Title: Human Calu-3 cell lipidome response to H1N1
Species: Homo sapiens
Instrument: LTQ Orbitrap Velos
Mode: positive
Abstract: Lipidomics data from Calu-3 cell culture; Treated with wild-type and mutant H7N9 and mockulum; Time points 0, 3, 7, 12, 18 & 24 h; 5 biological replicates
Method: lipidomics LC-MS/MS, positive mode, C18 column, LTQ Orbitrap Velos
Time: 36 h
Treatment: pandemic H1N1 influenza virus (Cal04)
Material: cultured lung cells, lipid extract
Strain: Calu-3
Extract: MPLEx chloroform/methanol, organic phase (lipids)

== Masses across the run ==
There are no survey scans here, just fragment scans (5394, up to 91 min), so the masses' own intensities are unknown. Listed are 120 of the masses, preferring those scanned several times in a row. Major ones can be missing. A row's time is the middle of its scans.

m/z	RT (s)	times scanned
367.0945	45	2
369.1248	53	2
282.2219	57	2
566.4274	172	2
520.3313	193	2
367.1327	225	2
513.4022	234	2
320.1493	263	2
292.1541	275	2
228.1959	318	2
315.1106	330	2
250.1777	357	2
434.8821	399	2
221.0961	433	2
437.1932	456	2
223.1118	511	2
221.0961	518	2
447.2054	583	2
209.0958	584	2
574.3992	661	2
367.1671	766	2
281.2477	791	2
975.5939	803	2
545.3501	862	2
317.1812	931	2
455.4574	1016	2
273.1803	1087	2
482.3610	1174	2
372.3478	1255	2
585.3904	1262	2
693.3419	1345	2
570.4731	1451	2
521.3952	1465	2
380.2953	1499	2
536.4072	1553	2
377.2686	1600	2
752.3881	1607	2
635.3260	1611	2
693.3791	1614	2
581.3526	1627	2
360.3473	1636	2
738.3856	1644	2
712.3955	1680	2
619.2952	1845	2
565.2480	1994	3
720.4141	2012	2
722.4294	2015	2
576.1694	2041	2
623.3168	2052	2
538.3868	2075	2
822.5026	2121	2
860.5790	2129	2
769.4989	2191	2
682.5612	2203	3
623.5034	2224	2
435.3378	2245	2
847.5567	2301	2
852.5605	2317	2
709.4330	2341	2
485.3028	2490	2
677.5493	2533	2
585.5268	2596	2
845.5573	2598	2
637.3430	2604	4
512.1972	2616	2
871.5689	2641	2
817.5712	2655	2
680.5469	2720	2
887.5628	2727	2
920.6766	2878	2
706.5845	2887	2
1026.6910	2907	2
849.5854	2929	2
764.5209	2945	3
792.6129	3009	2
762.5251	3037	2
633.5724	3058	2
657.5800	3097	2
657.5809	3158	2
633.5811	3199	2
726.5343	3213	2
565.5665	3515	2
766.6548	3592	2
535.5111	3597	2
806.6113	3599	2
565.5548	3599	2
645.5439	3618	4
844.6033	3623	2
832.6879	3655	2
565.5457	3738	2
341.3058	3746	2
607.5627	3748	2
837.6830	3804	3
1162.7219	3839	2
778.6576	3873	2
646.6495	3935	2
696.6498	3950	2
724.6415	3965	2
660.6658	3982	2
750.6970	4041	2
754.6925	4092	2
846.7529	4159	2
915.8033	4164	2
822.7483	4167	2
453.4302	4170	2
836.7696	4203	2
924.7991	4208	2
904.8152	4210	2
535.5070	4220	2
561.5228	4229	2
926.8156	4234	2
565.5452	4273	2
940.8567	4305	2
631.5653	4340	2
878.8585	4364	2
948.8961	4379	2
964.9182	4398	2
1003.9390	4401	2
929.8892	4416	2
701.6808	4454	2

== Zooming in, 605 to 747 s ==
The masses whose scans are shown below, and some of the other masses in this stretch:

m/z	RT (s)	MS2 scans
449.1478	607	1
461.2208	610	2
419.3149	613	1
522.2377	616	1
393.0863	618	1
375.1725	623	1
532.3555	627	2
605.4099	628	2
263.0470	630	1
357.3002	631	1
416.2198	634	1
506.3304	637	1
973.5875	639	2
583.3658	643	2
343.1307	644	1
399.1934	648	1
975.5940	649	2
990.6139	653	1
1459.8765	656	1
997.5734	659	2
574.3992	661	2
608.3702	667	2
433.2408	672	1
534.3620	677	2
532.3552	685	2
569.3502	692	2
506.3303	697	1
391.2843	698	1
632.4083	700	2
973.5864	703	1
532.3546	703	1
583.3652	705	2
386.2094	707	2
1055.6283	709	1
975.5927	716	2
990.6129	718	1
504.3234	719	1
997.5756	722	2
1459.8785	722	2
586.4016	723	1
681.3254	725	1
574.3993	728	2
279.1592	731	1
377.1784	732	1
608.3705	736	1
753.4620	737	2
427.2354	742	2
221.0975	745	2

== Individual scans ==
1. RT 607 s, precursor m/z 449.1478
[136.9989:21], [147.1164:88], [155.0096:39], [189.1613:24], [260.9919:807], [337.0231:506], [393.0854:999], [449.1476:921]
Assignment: Losses from the precursor: C4H8 to 393.0854. Ranked ion formulas (unconfirmed): C21H26N2O7P+ 0.56. Top candidate: [M+H]+ of C21H25N2O7P. Assuming C21H26N2O7P+: fragment formulas: 393.0854 C17H18N2O7P+, 337.0231 C13H10N2O7P+, 260.9919 C7H6N2O7P+, 147.1164 C11H15+.

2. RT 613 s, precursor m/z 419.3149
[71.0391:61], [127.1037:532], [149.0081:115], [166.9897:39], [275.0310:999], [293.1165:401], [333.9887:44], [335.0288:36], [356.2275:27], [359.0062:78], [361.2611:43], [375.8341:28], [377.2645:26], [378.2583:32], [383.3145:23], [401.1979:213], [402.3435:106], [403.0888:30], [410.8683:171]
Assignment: Ion formula probably C26H43O4+. A better scan would help confirm this. Some main peaks are unassigned, so the spectrum may be mixed.

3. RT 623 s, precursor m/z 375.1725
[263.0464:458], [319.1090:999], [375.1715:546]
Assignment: Ion formula probably C21H28O4P+. Confidence 0.58.
Annotated peaks:
- 263.0464 C13H12O4P+
- 319.1090 C17H20O4P+ (loss of C4H8)
- 375.1715 precursor

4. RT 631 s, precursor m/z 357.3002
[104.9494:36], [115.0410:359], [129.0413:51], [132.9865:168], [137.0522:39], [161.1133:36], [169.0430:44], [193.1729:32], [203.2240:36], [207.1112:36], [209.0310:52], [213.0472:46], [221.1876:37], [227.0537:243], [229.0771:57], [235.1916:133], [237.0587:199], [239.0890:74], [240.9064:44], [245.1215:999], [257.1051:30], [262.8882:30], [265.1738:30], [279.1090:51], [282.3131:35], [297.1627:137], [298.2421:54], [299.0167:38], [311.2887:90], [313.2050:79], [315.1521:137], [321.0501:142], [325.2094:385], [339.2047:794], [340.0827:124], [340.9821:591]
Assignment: The ion is C21H41O4+. A better scan would help confirm this.

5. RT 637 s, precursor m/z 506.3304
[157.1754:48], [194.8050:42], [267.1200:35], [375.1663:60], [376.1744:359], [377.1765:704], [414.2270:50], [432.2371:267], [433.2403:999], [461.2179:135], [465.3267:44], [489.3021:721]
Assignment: Losses from the precursor: NH3 to 489.3021. Ranked ion formulas (unconfirmed): C29H48NO4S+ 0.45; C23H49NNaO9+ 0.10.

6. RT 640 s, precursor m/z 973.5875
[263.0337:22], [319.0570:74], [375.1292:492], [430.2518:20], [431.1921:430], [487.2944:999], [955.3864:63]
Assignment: Ion formula probably C58H87O8P2+. A better scan would help confirm this. Confidence 0.82.

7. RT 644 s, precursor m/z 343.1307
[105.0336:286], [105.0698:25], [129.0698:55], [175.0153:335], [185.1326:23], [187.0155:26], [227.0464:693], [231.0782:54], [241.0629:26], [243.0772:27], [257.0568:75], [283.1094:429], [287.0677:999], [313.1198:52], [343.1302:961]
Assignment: Losses from the precursor: C4H8 to 287.0677, C2H4O2 to 283.1094. Ranked ion formulas (unconfirmed): C16H24O6P+ 0.53; C21H20NaO3+ 0.14. Top candidate: [M+H]+ of C16H23O6P. Assuming C16H24O6P+: assigned product ions: 313.1198 C15H22O5P+, 287.0677 C12H16O6P+, 283.1094 C14H20O4P+, 257.0568 C11H14O5P+, 231.0782 C10H16O4P+, 227.0464 C10H12O4P+, 175.0153 C6H8O4P+, 129.0698 C10H9+, 105.0336 C7H5O+.

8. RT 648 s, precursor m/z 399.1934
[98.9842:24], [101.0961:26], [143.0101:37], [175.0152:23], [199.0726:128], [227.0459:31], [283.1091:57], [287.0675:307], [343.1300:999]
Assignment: Losses from the precursor: C4H8 to 343.1300. Ranked ion formulas (unconfirmed): C20H32O6P+ 0.48.

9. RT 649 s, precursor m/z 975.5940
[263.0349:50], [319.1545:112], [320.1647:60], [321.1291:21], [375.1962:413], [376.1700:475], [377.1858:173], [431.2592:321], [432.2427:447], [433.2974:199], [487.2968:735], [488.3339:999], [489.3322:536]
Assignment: Ion formula probably C58H87O8P2+. The selected precursor is its M+2 isotope peak. Confidence 0.54.

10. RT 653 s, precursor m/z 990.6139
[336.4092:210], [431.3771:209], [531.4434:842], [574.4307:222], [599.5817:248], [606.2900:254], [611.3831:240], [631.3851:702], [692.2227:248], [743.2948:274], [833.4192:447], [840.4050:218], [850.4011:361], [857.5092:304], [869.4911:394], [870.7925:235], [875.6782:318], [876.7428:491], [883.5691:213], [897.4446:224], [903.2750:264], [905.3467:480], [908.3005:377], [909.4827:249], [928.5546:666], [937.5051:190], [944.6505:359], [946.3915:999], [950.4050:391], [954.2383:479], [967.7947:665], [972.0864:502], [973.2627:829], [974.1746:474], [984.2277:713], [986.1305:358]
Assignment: Ion formula probably C58H90NO8P2+. This ion alone may not settle the call. Some main peaks are unassigned, so the spectrum may be mixed.

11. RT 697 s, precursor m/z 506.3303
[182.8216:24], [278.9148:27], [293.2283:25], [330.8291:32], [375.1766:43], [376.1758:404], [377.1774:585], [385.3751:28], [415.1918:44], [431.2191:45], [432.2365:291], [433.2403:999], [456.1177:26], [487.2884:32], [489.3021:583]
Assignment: Losses from the precursor: NH3 to 489.3021.

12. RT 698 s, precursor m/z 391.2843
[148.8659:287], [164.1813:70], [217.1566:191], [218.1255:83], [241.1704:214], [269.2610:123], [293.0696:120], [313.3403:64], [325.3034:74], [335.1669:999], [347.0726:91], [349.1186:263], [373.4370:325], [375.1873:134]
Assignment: Ion formula probably C24H39O4+. A better scan would help confirm this.

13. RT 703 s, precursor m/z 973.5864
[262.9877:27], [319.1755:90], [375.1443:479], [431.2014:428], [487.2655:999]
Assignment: Ion formula probably C58H87O8P2+. A better scan would help confirm this. Confidence 0.81.
Annotated peaks:
- 431.2014 C31H27O2+

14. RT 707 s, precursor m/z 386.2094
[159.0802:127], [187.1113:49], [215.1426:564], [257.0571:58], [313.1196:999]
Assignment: Ranked ion formulas (unconfirmed): C19H33NO5P+ 0.75. Top candidate: [M+H]+ of C19H32NO5P. Assuming C19H33NO5P+: peaks explained: 313.1196 C15H22O5P+, 257.0571 C11H14O5P+, 215.1426 C15H19O+, 187.1113 C13H15O+, 159.0802 C11H11O+.

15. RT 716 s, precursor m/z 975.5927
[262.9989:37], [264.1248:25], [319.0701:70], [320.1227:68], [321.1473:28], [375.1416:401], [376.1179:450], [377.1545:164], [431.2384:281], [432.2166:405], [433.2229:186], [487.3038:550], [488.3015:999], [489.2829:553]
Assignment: Ion formula probably C58H87O8P2+. The selected precursor is its M+2 isotope peak. Confidence 0.53.

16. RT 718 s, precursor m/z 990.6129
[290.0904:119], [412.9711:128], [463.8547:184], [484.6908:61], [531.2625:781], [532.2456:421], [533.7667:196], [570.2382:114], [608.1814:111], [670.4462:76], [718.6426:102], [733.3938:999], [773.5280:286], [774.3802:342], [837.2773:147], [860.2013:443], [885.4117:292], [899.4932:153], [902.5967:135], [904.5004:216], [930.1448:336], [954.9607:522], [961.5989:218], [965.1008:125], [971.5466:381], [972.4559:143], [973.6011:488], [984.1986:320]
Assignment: Ion formula probably C58H90NO8P2+. This ion alone may not settle the call.

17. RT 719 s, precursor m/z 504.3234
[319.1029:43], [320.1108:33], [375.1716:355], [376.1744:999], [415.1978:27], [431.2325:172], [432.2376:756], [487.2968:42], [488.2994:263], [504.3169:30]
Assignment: Ion formula probably C29H47NO4P+. This ion alone may not settle the call. Some main peaks are unassigned, so the spectrum may be mixed.

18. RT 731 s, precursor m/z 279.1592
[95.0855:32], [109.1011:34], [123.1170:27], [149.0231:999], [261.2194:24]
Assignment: [M+H]+ of C16H22O4; a weak lead is Dibutyl phthalate, CCCCOC(=O)c1ccccc1C(=O)OCCCC or something close to it. Confidence 0.52. Likely class: Benzene and substituted derivatives.
Annotated peaks:
- 149.0231 C8H5O3+

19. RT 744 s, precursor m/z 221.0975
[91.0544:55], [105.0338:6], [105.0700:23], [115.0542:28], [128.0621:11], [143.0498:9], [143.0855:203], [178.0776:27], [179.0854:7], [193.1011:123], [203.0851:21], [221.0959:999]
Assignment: Ion C16H13O+, likely [M+H]+ of C16H12O; structure open. Confidence 0.86.
Annotated peaks:
- 91.0544 C7H7+
- 105.0700 C8H9+
- 115.0542 C9H7+
- 143.0498 C10H7O+ (loss of C6H6)
- 178.0776 C14H10+•
- 193.1011 C15H13+ (loss of CO)
- 203.0851 C16H11+ (loss of H2O)
- 221.0959 precursor
Chance of each structure for C16H12O [M+H]+:
- 2-benzylidene-3H-inden-1-one, O=C1C(=Cc2ccccc2)Cc2ccccc21, p=6%
- 3-benzylidene-1H-inden-2-one, O=C1Cc2ccccc2C1=Cc1ccccc1, p=5%
- 3-phenyl-2H-naphthalen-1-one, O=C1CC(c2ccccc2)=Cc2ccccc21, p=4%
- something else, p=85%

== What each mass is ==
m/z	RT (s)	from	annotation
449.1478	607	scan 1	unknown
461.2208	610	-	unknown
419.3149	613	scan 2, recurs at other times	tentatively C26H43O4+ (the spectrum may be mixed) (perhaps background, or a peak's tail)
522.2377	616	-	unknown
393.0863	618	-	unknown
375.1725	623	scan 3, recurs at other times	tentatively C21H28O4P+ (perhaps background, or a peak's tail)
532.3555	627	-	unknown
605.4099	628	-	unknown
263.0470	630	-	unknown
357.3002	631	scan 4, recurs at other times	probably C21H41O4+ (perhaps background, or a peak's tail)
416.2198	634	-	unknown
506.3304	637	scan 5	unknown
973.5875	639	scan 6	tentatively C58H87O8P2+
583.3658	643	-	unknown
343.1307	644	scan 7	unknown
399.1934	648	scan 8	unknown
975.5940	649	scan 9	perhaps an isotope peak of C58H87O8P2+
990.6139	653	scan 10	tentatively C58H90NO8P2+ (the spectrum may be mixed)
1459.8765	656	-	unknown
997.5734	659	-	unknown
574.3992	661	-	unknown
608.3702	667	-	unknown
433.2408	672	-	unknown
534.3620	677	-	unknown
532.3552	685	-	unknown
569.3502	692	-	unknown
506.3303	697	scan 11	unknown
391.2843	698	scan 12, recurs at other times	tentatively C24H39O4+ (perhaps background, or a peak's tail)
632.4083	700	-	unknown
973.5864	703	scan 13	tentatively C58H87O8P2+
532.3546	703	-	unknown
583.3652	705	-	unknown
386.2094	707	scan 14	unknown
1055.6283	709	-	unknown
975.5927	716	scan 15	perhaps an isotope peak of C58H87O8P2+
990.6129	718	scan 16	tentatively C58H90NO8P2+
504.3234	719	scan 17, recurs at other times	tentatively C29H47NO4P+ (the spectrum may be mixed) (perhaps background, or a peak's tail)
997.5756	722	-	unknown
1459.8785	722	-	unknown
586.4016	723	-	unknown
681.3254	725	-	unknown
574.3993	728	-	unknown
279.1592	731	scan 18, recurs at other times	tentatively Dibutyl phthalate or an isomer, C16H22O4 [M+H]+, usually a lab contaminant (perhaps background, or a peak's tail)
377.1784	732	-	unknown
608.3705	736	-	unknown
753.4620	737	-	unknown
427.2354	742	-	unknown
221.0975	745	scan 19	probably C16H12O [M+H]+